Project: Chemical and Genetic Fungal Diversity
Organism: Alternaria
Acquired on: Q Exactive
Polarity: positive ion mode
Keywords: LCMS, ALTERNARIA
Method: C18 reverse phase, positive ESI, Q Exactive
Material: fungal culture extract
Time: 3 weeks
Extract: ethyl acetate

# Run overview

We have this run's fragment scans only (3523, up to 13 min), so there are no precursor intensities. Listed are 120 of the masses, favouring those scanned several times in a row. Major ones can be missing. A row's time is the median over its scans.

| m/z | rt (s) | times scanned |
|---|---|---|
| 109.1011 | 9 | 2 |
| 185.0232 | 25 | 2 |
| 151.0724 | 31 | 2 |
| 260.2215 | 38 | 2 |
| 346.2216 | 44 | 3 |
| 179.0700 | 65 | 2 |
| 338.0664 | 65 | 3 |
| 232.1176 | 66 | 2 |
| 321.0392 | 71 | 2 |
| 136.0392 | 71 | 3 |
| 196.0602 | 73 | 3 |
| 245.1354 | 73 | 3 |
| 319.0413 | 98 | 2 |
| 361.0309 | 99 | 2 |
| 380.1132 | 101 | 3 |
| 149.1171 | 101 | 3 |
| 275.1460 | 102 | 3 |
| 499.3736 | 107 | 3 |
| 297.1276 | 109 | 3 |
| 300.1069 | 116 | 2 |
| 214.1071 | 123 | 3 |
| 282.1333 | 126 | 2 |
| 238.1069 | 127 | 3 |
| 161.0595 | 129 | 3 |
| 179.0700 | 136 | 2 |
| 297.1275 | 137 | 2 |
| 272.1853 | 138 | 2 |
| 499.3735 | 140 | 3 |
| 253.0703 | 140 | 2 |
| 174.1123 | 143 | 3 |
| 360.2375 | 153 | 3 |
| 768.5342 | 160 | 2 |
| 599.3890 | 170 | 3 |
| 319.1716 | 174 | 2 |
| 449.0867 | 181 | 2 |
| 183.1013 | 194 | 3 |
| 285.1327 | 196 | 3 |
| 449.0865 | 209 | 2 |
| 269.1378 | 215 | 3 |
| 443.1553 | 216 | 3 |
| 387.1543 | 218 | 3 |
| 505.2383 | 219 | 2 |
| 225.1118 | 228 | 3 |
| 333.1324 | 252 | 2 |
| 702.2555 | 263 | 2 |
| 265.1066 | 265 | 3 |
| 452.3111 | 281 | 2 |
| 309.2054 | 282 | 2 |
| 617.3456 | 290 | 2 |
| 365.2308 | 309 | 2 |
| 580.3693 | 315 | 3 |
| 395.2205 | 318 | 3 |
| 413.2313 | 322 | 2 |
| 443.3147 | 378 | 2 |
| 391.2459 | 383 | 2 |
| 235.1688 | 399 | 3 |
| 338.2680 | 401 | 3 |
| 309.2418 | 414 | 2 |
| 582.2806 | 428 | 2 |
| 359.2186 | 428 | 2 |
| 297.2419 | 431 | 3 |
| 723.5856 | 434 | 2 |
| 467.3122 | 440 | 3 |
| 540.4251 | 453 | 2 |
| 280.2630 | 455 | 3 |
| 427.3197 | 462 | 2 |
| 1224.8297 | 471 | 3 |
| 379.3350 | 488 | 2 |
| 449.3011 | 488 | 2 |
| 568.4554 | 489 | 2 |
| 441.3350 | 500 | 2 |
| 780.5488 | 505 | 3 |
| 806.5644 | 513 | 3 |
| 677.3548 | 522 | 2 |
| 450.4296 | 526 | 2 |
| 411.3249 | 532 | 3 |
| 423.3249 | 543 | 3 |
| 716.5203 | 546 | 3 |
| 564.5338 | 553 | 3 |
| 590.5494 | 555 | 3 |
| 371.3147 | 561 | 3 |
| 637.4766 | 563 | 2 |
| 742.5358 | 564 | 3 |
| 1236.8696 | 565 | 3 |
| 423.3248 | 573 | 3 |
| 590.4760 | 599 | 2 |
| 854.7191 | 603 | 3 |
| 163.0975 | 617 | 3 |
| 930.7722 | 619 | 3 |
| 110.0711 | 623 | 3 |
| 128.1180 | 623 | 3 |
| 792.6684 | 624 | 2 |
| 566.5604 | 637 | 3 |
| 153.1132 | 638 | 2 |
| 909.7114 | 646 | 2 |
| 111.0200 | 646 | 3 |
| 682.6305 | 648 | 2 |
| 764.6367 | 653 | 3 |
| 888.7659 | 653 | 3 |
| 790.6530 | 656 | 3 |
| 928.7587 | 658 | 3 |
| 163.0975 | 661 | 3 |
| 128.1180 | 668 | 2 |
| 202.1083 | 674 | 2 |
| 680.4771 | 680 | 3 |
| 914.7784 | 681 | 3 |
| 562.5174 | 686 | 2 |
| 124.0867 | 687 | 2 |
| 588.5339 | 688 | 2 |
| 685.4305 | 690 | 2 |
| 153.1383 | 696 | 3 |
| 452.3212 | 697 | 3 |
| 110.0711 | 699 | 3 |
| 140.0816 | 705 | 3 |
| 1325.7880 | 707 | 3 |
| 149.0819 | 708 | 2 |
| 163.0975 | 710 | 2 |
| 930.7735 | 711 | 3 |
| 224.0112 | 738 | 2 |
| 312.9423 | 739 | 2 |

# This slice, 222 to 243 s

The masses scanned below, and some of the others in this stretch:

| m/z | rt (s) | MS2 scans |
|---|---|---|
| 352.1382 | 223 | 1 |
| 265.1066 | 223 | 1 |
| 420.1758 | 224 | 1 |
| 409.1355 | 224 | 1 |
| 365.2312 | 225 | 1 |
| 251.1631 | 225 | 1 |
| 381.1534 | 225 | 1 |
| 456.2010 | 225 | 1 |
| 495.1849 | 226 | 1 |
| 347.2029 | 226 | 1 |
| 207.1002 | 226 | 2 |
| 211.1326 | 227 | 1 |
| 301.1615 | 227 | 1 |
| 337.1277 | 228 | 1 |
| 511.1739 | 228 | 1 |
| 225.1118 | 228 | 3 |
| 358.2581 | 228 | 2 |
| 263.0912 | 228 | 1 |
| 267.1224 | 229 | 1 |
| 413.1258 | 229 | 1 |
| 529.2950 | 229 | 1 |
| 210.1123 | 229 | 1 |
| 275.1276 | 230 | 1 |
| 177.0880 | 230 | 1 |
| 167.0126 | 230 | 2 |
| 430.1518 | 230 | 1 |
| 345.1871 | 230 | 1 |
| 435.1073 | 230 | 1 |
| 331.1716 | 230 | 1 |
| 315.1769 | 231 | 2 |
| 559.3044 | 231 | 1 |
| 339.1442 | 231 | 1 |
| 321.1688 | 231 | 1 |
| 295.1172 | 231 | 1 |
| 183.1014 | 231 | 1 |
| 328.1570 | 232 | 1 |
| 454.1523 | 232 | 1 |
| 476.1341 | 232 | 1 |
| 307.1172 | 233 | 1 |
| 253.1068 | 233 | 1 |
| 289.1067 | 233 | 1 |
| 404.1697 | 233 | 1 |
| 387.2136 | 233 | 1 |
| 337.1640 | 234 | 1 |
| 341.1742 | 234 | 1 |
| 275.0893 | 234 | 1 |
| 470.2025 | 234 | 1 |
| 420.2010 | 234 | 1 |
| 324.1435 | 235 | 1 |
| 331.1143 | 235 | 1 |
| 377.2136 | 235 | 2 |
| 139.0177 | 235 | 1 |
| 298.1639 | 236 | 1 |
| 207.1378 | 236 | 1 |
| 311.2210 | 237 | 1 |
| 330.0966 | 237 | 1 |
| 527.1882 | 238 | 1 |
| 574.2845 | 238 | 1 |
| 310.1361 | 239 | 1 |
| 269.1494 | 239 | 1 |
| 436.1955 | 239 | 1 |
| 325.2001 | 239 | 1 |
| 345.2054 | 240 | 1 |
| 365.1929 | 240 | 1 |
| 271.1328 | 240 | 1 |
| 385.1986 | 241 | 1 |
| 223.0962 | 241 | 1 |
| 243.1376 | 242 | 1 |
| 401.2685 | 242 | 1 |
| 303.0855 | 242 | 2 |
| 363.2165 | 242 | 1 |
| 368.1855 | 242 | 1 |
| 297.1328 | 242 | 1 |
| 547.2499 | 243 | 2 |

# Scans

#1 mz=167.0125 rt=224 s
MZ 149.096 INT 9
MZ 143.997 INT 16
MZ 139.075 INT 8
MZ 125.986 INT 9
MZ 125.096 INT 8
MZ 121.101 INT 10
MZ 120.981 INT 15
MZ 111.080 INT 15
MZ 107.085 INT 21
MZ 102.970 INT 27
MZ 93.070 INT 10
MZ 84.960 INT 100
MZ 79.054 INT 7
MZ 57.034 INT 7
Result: Likely calcium adduct ion: CaC5H7N2O2+. Confidence 0.54.

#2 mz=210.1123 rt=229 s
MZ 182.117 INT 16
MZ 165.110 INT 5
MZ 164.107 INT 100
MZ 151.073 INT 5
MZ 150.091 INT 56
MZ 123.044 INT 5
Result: Ion formula C11H16NO3+; adduct and structure open. Confidence 1.00.
Fragment ions: 182.117 = C10H16NO2+; 164.107 = C10H14NO+; 150.091 = C9H12NO+; 123.044 = C7H7O2+

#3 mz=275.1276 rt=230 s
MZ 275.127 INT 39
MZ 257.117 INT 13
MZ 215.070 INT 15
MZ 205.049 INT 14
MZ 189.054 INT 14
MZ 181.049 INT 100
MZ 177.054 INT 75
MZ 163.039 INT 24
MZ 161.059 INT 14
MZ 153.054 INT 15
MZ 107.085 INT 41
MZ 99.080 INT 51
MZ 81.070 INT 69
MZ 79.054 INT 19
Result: Ion formula C16H19O4+; adduct and structure open. Confidence 1.00.
Fragment ions: 275.127 = C16H19O4+ precursor; 257.117 = C16H17O3+; 215.070 = C13H11O3+; 205.049 = C11H9O4+; 189.054 = C11H9O3+; 181.049 = C9H9O4+; 177.054 = C10H9O3+; 163.039 = C9H7O3+; 161.059 = C10H9O2+; 153.054 = C8H9O3+; 107.085 = C8H11+; 99.080 = C6H11O+; 81.070 = C6H9+; 79.054 = C6H7+

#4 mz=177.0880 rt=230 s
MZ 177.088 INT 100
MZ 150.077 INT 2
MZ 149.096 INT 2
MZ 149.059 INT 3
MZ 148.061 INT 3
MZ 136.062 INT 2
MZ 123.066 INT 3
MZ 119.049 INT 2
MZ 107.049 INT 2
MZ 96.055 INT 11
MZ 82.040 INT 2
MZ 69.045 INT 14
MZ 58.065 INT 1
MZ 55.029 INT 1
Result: Best ion formula, uncertain: C7H9N6+. Confidence 0.81.
Fragment ions: 177.088 = C7H9N6+ precursor; 150.077 = C6H8N5+; 148.061 = C6H6N5+; 136.062 = C5H6N5+; 123.066 = C5H7N4+; 96.055 = C4H6N3+; 82.040 = C3H4N3+; 69.045 = C3H5N2+; 55.029 = C2H3N2+

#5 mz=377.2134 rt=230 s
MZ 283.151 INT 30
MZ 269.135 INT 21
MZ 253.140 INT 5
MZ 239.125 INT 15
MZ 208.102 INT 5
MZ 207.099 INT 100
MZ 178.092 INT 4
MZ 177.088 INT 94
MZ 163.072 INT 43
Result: C14H28N6O6, [M+H]+, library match (level 2). SMILES COCN(CO)c1nc(N(COC)COC)nc(N(COC)COC)n1.
Fragment ions: 283.151 = C11H19N6O3+; 207.099 = C8H11N6O+; 177.088 = C7H9N6+; 163.072 = C6H7N6+

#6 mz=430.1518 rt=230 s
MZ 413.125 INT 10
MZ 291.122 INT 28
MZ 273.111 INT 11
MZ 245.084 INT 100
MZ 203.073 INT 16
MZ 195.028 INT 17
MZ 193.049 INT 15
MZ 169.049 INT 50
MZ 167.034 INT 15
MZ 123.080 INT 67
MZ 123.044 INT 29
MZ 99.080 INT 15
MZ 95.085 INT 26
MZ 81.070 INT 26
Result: C19H28NO8S+; most likely C19H24O8S as [M+NH4]+. No structure assigned. Confidence 1.00. Likely class: Macrolides and analogues.
Fragment ions: 413.125 = C19H25O8S+; 291.122 = C16H19O5+; 273.111 = C16H17O4+; 245.084 = C11H17O4S+; 203.073 = C9H15O3S+; 195.028 = C9H7O5+; 193.049 = C10H9O4+; 169.049 = C8H9O4+; 167.034 = C8H7O4+; 123.080 = C8H11O+; 123.044 = C7H7O2+; 99.080 = C6H11O+; 95.085 = C7H11+; 81.070 = C6H9+

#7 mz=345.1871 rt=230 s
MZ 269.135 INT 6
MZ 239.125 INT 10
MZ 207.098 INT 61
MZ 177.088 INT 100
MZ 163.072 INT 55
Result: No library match. No confident formula.

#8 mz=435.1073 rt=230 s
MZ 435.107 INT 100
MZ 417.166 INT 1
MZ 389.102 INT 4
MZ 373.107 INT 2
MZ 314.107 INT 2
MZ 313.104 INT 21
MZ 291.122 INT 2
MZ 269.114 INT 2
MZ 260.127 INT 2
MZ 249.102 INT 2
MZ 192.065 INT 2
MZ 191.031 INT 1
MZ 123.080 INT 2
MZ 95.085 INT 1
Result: Appears at about the same time as scan 6, and the two masses fit one molecule, C19H24O8S, as [M+NH4]+ there and [M+Na]+ here. Likely Sumalarin C, CC1CCCC(SCC(O)C(=O)O)CC(=O)c2c(O)cc(O)cc2CC(=O)O1 or a close isomer (C19H24O8S, [M+Na]+). Confidence 0.87. Likely class: Macrolides and analogues.
Chance of each structure for C19H24O8S [M+Na]+: Sumalarin C, CC1CCCC(SCC(O)C(=O)O)CC(=O)c2c(O)cc(O)cc2CC(=O)O1 (0.36); other (0.64)
Fragment ions: 435.107 = C19H24NaO8S+ precursor; 389.102 = C18H22NaO6S+; 373.107 = C18H22NaO5S+; 313.104 = C16H18NaO5+; 291.122 = C16H19O5+; 269.114 = C15H18NaO3+; 191.031 = C8H8NaO4+; 123.080 = C8H11O+; 95.085 = C7H11+

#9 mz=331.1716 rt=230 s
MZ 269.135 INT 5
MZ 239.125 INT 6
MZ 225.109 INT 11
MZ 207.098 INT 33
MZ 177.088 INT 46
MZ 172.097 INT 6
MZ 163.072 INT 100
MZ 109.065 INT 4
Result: Best ion formula, uncertain: C12H23N6O5+. Confidence 0.78.
Chance of each structure: COCN(COC)c1nc(NC=O)nc(N(COC)COC)n1 as [M+H]+ (0.08); COCN(CO)c1nc(N(CO)COC)nc(N(CO)COC)n1 as [M+H-H2O]+ (0.06); COCN(CO)c1nc(N(CO)CO)nc(N(COC)COC)n1 as [M+H-H2O]+ (0.03); other (0.83)
Fragment ions: 269.135 = C10H17N6O3+; 239.125 = C9H15N6O2+; 225.109 = C8H13N6O2+; 177.088 = C7H9N6+; 172.097 = C8H14NO3+; 163.072 = C6H7N6+; 109.065 = C7H9O+

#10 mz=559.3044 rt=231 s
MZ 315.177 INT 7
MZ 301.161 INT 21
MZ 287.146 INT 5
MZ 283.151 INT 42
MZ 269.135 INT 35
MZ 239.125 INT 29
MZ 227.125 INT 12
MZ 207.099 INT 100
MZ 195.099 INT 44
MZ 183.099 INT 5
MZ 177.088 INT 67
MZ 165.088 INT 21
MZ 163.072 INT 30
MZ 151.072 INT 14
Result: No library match. No confident formula.

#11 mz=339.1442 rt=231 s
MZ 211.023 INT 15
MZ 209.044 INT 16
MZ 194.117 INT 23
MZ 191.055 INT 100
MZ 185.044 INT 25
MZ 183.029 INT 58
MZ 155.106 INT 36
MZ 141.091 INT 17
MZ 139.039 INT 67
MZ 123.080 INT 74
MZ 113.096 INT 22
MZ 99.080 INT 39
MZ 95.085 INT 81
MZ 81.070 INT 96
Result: Best ion formula, uncertain: C17H23O7+. Confidence 0.59.
Fragment ions: 211.023 = C9H7O6+; 209.044 = C10H9O5+; 191.055 = C7H11O6+; 185.044 = C8H9O5+; 183.029 = C8H7O5+; 155.106 = C9H15O2+; 141.091 = C8H13O2+; 139.039 = C7H7O3+; 123.080 = C8H11O+; 113.096 = C7H13O+; 99.080 = C6H11O+; 95.085 = C7H11+; 81.070 = C6H9+

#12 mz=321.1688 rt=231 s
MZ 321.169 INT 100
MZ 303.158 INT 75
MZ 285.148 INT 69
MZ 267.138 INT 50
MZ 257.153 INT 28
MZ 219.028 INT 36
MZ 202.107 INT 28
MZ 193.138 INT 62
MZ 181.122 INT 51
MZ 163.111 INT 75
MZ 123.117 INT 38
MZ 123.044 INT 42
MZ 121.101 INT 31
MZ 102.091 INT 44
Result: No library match. No confident formula. Losses from the precursor: H2O to 303.158, 2 H2O to 285.148, 3 H2O to 267.138, CH2O2 + H2O to 257.153. By mass alone: 163.111 C11H15O+, 123.117 C9H15+, 123.044 C7H7O2+, 121.101 C9H13+, 102.091 C5H12NO+.

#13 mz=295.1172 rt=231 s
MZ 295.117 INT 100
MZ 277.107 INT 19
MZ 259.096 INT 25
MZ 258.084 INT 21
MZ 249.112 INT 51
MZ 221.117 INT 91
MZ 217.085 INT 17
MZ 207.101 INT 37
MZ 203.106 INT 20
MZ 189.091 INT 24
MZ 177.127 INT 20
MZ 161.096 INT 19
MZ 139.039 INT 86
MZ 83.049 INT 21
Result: C15H19O6+; most likely C15H18O6 as [M+H]+. No structure assigned. Confidence 0.92.
Chance of each structure for C15H18O6 [M+H]+: COc1cc(C(C)=CC(C)=CC(O)C(=O)O)oc(=O)c1C (in silico) (0.05); COc1cc(=O)oc(C(C)=CC(C)=CC(O)C(=O)O)c1C (in silico) (0.04); COc1cc(=O)oc(C(C)=CC2(C)CC(O)C(=O)O2)c1C (in silico) (0.03); other (0.88)
Fragment ions: 295.117 = C15H19O6+ precursor; 277.107 = C15H17O5+; 259.096 = C15H15O4+; 249.112 = C14H17O4+; 221.117 = C13H17O3+; 217.085 = C13H13O3+; 207.101 = C12H15O3+; 203.106 = C13H15O2+; 189.091 = C12H13O2+; 177.127 = C12H17O+; 161.096 = C11H13O+; 139.039 = C7H7O3+; 83.049 = C5H7O+

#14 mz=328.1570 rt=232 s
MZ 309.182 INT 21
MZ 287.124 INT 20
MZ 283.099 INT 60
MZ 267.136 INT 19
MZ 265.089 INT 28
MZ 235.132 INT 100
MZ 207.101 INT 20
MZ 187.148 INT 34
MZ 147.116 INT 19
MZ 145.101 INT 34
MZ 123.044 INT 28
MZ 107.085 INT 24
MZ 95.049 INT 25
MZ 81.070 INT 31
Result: Best ion formula, uncertain: C16H26NO4S+. Confidence 0.88.
Fragment ions: 283.099 = C14H19O4S+; 265.089 = C14H17O3S+; 235.132 = C14H19O3+; 207.101 = C12H15O3+; 187.148 = C14H19+; 147.116 = C11H15+; 145.101 = C11H13+; 123.044 = C7H7O2+; 107.085 = C8H11+; 95.049 = C6H7O+; 81.070 = C6H9+

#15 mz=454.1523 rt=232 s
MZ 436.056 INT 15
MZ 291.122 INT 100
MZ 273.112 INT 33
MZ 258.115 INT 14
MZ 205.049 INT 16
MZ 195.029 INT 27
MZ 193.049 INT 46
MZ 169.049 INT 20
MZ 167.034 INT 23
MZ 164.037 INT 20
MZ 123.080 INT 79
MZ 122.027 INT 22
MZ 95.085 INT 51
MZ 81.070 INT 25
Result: C21H28NO8S+; most likely C21H27NO8S as [M+H]+. No structure assigned. Confidence 0.95. Likely class: Carboxylic acids and derivatives.
Chance of each structure for C21H27NO8S [M+H]+: CC(=O)NC(CSC1CCCC(C)OC(=O)Cc2cc(O)cc(O)c2C(=O)C1)C(=O)O (in silico) (0.20); other (0.80)
Fragment ions: 291.122 = C16H19O5+; 273.112 = C16H17O4+; 258.115 = C12H20NO3S+; 205.049 = C11H9O4+; 195.029 = C9H7O5+; 193.049 = C10H9O4+; 169.049 = C8H9O4+; 167.034 = C8H7O4+; 164.037 = C5H10NO3S+; 123.080 = C8H11O+; 122.027 = C3H8NO2S+; 95.085 = C7H11+; 81.070 = C6H9+

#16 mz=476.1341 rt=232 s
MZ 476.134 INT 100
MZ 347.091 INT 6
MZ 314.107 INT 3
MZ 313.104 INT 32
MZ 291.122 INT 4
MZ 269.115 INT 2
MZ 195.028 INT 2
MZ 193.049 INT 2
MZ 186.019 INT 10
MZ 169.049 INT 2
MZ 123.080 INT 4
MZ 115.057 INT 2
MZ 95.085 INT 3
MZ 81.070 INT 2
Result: Elutes with scan 15, and the two masses fit one molecule, C21H27NO8S, as [M+H]+ there and [M+Na]+ here. The ion is then C21H27NNaO8S+.
Chance of each structure for C21H27NO8S [M+Na]+: CC(=O)NC(CSC1CCCC(C)OC(=O)Cc2cc(O)cc(O)c2C(=O)C1)C(=O)O (in silico) (0.16); other (0.84)
Fragment ions: 476.134 = C21H27NNaO8S+ precursor; 347.091 = C16H20NaO5S+; 313.104 = C16H18NaO5+; 269.115 = C15H18NaO3+; 195.028 = C9H7O5+; 193.049 = C10H9O4+; 186.019 = C5H9NNaO3S+; 169.049 = C8H9O4+; 123.080 = C8H11O+; 115.057 = C6H11S+; 95.085 = C7H11+; 81.070 = C6H9+

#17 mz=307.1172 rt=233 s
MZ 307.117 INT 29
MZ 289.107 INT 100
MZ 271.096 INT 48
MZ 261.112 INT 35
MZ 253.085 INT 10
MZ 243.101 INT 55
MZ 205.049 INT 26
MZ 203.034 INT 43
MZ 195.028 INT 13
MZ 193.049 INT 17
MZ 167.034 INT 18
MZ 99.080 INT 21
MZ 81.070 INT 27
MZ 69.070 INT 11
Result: Ion formula C16H19O6+; adduct and structure open. Confidence 1.00.
Fragment ions: 307.117 = C16H19O6+ precursor; 289.107 = C16H17O5+; 271.096 = C16H15O4+; 261.112 = C15H17O4+; 253.085 = C16H13O3+; 243.101 = C15H15O3+; 205.049 = C11H9O4+; 203.034 = C11H7O4+; 195.028 = C9H7O5+; 193.049 = C10H9O4+; 167.034 = C8H7O4+; 99.080 = C6H11O+; 81.070 = C6H9+; 69.070 = C5H9+

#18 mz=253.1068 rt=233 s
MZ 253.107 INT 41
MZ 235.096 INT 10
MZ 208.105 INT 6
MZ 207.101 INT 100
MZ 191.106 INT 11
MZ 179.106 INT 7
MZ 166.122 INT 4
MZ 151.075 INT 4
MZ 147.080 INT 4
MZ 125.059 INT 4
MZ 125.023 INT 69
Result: Ion formula C13H17O5+; adduct and structure open. Confidence 1.00.
Fragment ions: 253.107 = C13H17O5+ precursor; 235.096 = C13H15O4+; 207.101 = C12H15O3+; 191.106 = C12H15O2+; 179.106 = C11H15O2+; 151.075 = C9H11O2+; 147.080 = C10H11O+; 125.059 = C7H9O2+; 125.023 = C6H5O3+

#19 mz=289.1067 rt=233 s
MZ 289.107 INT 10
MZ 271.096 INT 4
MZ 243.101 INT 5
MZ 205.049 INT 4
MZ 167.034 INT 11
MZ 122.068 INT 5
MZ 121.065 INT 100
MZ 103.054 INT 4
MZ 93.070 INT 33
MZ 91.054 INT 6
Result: Ion formula C16H17O5+; adduct and structure open. May be an in-source fragment. Confidence 1.00.
Fragment ions: 289.107 = C16H17O5+ precursor; 271.096 = C16H15O4+; 243.101 = C15H15O3+; 205.049 = C11H9O4+; 167.034 = C8H7O4+; 121.065 = C8H9O+; 103.054 = C8H7+; 93.070 = C7H9+; 91.054 = C7H7+

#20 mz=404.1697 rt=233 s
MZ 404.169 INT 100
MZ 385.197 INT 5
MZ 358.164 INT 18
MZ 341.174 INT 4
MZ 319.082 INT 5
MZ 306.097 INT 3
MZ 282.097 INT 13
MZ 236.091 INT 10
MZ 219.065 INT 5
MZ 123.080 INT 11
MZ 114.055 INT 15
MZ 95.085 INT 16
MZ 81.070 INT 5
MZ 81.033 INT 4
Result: C21H26NO7+; most likely C21H25NO7 as [M+H]+. No structure assigned. Confidence 0.94.
Fragment ions: 404.169 = C21H26NO7+ precursor; 358.164 = C20H24NO5+; 319.082 = C16H15O7+; 306.097 = C15H16NO6+; 282.097 = C13H16NO6+; 236.091 = C12H14NO4+; 219.065 = C12H11O4+; 123.080 = C8H11O+; 114.055 = C5H8NO2+; 95.085 = C7H11+; 81.070 = C6H9+; 81.033 = C5H5O+

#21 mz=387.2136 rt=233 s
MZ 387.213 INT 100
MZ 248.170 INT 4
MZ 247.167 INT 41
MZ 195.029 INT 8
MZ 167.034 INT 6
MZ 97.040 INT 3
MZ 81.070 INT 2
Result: C21H32NaO5+; most likely C21H32O5 as [M+Na]+. No structure assigned. Confidence 0.87.
Fragment ions: 387.213 = C21H32NaO5+ precursor; 247.167 = C14H24NaO2+; 195.029 = C9H7O5+; 167.034 = C8H7O4+; 81.070 = C6H9+

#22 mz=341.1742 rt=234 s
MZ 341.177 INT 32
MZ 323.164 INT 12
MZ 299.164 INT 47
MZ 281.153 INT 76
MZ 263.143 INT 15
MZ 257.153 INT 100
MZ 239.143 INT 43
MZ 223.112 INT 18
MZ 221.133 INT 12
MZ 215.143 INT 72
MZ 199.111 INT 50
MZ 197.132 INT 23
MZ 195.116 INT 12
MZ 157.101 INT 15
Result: Ion formula C21H25O4+; adduct and structure open. Confidence 0.97.
Fragment ions: 341.177 = C21H25O4+ precursor; 323.164 = C21H23O3+; 299.164 = C19H23O3+; 281.153 = C19H21O2+; 263.143 = C19H19O+; 257.153 = C17H21O2+; 239.143 = C17H19O+; 223.112 = C16H15O+; 221.133 = C17H17+; 215.143 = C15H19O+; 199.111 = C14H15O+; 197.132 = C15H17+; 195.116 = C15H15+; 157.101 = C12H13+

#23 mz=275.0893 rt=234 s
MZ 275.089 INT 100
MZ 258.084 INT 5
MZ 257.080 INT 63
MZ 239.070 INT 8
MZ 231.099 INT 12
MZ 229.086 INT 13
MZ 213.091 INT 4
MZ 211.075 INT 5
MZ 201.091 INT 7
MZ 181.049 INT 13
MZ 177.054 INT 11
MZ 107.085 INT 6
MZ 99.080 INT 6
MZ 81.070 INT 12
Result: Best ion formula, uncertain: C13H16NaO5+. Another ion of the same compound would help confirm this.

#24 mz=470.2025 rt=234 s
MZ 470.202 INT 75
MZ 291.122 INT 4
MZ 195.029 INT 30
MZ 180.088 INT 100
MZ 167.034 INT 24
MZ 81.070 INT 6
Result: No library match. No confident formula. By mass alone: 81.070 C6H9+.

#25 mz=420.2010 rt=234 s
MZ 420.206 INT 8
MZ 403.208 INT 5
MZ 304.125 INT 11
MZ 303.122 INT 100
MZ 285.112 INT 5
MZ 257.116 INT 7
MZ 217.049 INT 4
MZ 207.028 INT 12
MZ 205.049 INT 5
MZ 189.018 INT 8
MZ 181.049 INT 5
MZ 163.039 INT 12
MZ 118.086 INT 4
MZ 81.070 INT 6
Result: Ion formula C22H30NO7+; adduct and structure open. Confidence 0.96. Likely class: Carboxylic acids and derivatives.
Fragment ions: 303.122 = C17H19O5+; 285.112 = C17H17O4+; 257.116 = C16H17O3+; 217.049 = C12H9O4+; 207.028 = C10H7O5+; 205.049 = C11H9O4+; 181.049 = C9H9O4+; 163.039 = C9H7O3+; 118.086 = C5H12NO2+; 81.070 = C6H9+

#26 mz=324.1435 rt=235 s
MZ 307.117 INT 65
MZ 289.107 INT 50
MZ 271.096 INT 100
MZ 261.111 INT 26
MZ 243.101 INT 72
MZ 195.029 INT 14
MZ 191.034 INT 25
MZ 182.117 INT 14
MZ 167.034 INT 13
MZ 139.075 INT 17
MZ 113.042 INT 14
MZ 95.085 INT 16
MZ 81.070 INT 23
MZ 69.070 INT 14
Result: Ion formula C16H22NO6+; adduct and structure open. Confidence 1.00.
Fragment ions: 307.117 = C16H19O6+; 289.107 = C16H17O5+; 271.096 = C16H15O4+; 261.111 = C15H17O4+; 243.101 = C15H15O3+; 195.029 = C9H7O5+; 191.034 = C10H7O4+; 182.117 = C10H16NO2+; 167.034 = C8H7O4+; 139.075 = C8H11O2+; 95.085 = C7H11+; 81.070 = C6H9+; 69.070 = C5H9+

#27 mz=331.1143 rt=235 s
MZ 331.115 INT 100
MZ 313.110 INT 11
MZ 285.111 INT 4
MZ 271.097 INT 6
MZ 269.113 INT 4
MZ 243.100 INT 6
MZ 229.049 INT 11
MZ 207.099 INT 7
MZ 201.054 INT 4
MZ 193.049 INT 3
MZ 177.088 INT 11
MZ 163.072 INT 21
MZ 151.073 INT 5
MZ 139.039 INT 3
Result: Best ion formula, uncertain: C16H20NaO6+. Confidence 0.88.
Fragment ions: 331.115 = C16H20NaO6+ precursor; 271.097 = C16H15O4+; 229.049 = C13H9O4+; 207.099 = C10H16NaO3+; 201.054 = C12H9O3+; 193.049 = C10H9O4+; 177.088 = C9H14NaO2+; 163.072 = C8H12NaO2+; 151.073 = C7H12NaO2+; 139.039 = C7H7O3+

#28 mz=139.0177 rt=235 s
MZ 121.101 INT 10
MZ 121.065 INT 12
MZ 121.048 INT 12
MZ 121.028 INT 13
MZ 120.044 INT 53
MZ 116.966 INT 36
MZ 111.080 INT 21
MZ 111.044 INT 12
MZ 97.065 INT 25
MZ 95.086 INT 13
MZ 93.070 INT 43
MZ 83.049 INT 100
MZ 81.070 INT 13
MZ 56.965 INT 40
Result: Likely calcium adduct ion: CaC4H7N2O+. This scan alone may not settle the call. Confidence 0.77.

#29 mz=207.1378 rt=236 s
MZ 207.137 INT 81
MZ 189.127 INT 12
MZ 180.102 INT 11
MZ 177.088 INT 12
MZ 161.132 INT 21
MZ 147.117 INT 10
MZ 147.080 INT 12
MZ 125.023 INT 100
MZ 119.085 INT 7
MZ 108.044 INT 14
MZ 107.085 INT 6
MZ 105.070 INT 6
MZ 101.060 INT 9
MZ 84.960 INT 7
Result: Ion formula C13H19O2+; adduct and structure open.

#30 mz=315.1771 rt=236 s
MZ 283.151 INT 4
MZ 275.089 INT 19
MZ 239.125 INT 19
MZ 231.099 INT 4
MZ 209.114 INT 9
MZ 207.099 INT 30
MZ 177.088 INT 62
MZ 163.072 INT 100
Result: Best ion formula, uncertain: C12H23N6O4+. Another ion of the same compound would help confirm this. Confidence 0.67.
Fragment ions: 283.151 = C11H19N6O3+; 239.125 = C9H15N6O2+; 231.099 = C10H11N6O+; 209.114 = C8H13N6O+; 163.072 = C6H7N6+

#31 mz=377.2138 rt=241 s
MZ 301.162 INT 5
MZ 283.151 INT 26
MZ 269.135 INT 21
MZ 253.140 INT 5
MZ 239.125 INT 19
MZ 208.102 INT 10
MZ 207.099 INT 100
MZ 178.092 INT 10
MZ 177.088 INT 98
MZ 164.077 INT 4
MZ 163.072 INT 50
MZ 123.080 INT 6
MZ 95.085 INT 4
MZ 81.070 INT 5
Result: C14H28N6O6, [M+H]+, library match (level 2). SMILES COCN(CO)c1nc(N(COC)COC)nc(N(COC)COC)n1.
Fragment ions: 301.162 = C11H21N6O4+; 283.151 = C11H19N6O3+; 207.099 = C8H11N6O+; 177.088 = C7H9N6+; 163.072 = C6H7N6+; 123.080 = C8H11O+; 95.085 = C7H11+; 81.070 = C6H9+

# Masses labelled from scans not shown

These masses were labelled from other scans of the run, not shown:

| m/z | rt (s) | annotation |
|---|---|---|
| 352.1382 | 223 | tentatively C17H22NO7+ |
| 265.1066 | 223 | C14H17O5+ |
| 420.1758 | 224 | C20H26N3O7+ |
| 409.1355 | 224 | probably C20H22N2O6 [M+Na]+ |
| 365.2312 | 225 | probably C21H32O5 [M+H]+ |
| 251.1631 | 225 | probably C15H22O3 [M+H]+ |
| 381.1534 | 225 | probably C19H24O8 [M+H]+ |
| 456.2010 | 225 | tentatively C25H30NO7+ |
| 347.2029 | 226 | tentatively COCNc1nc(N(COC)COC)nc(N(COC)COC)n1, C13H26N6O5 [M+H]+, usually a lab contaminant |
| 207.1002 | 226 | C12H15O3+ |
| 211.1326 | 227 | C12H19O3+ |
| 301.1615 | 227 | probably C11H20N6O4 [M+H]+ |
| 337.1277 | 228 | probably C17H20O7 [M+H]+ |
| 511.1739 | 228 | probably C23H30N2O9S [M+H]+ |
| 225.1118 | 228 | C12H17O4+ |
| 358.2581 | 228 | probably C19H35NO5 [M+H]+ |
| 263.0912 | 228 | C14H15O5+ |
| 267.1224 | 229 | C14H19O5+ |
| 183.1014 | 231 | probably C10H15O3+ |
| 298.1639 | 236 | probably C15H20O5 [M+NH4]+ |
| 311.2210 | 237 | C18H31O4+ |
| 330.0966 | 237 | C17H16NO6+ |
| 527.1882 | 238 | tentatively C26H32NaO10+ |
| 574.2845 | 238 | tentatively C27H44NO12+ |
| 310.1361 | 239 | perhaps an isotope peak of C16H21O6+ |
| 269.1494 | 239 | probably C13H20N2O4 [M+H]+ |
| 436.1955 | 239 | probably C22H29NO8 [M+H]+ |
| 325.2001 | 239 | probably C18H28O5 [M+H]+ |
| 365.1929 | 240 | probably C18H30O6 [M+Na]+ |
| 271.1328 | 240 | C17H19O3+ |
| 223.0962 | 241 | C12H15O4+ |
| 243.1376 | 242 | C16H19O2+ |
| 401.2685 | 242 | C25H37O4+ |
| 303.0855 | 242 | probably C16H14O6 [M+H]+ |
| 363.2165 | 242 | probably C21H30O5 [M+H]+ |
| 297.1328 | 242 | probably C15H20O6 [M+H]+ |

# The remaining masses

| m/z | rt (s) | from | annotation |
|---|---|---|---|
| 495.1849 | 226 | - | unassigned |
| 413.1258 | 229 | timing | probably [M+H]+ of the molecule that gives 435.1073 (likely Sumalarin C or an isomer) |
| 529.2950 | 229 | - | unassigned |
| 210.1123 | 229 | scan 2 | C11H16NO3+ |
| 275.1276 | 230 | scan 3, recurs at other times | C16H19O4+ (perhaps background, or a peak's tail) |
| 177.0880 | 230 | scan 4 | tentatively C7H9N6+ |
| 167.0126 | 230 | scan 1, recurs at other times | probably a calcium adduct ion (perhaps background, or a peak's tail) |
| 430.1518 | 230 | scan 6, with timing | probably [M+NH4]+ of the molecule that gives 435.1073 (likely Sumalarin C or an isomer) |
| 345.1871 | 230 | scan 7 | unassigned |
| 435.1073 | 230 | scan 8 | likely Sumalarin C or an isomer, C19H24O8S [M+Na]+ |
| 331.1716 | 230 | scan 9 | tentatively C12H23N6O5+ |
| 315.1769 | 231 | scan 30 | tentatively C12H23N6O4+ |
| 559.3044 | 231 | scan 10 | unassigned |
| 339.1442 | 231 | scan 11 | tentatively C17H23O7+ |
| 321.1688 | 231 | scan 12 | unassigned |
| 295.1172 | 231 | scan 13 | probably C15H18O6 [M+H]+ |
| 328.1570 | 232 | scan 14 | tentatively C16H26NO4S+ |
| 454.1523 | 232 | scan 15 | probably C21H27NO8S [M+H]+ |
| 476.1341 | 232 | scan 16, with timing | probably [M+Na]+ of the molecule that gives 454.1523 (C21H27NO8S) |
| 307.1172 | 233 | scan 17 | C16H19O6+ |
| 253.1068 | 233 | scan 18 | C13H17O5+ |
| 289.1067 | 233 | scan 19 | C16H17O5+ |
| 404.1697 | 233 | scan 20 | probably C21H25NO7 [M+H]+ |
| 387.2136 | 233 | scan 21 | probably C21H32O5 [M+Na]+ |
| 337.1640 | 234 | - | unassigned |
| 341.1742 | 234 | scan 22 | C21H25O4+ |
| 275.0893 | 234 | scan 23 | tentatively C13H16NaO5+ |
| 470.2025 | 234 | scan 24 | unassigned |
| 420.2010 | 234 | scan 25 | C22H30NO7+ |
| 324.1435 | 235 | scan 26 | C16H22NO6+ |
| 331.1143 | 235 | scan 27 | tentatively C16H20NaO6+ |
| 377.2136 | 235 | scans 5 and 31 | putatively COCN(CO)c1nc(N(COC)COC)nc(N(COC)COC)n1, C14H28N6O6 [M+H]+, usually a lab contaminant |
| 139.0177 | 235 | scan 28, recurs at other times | probably a calcium adduct ion (perhaps background, or a peak's tail) |
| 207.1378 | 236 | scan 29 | probably C13H19O2+ |
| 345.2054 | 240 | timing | probably [M+H-H2O]+ of the molecule that gives 363.2165 (C21H30O5) |
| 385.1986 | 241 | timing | probably [M+Na]+ of the molecule that gives 363.2165 (C21H30O5) |
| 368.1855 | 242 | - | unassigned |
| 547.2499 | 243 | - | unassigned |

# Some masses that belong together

- At 230 s, 3 masses probably come from one molecule, likely Sumalarin C or an isomer (C19H24O8S): 435.1073 [M+Na]+, 413.1258 [M+H]+ and 430.1518 [M+NH4]+.
- At 232 s, 2 masses probably come from one molecule, C21H27NO8S: 454.1523 [M+H]+ and 476.1341 [M+Na]+.
- At 242 s, 3 masses probably come from one molecule, C21H30O5: 363.2165 [M+H]+, 385.1986 [M+Na]+ and 345.2054 [M+H-H2O]+.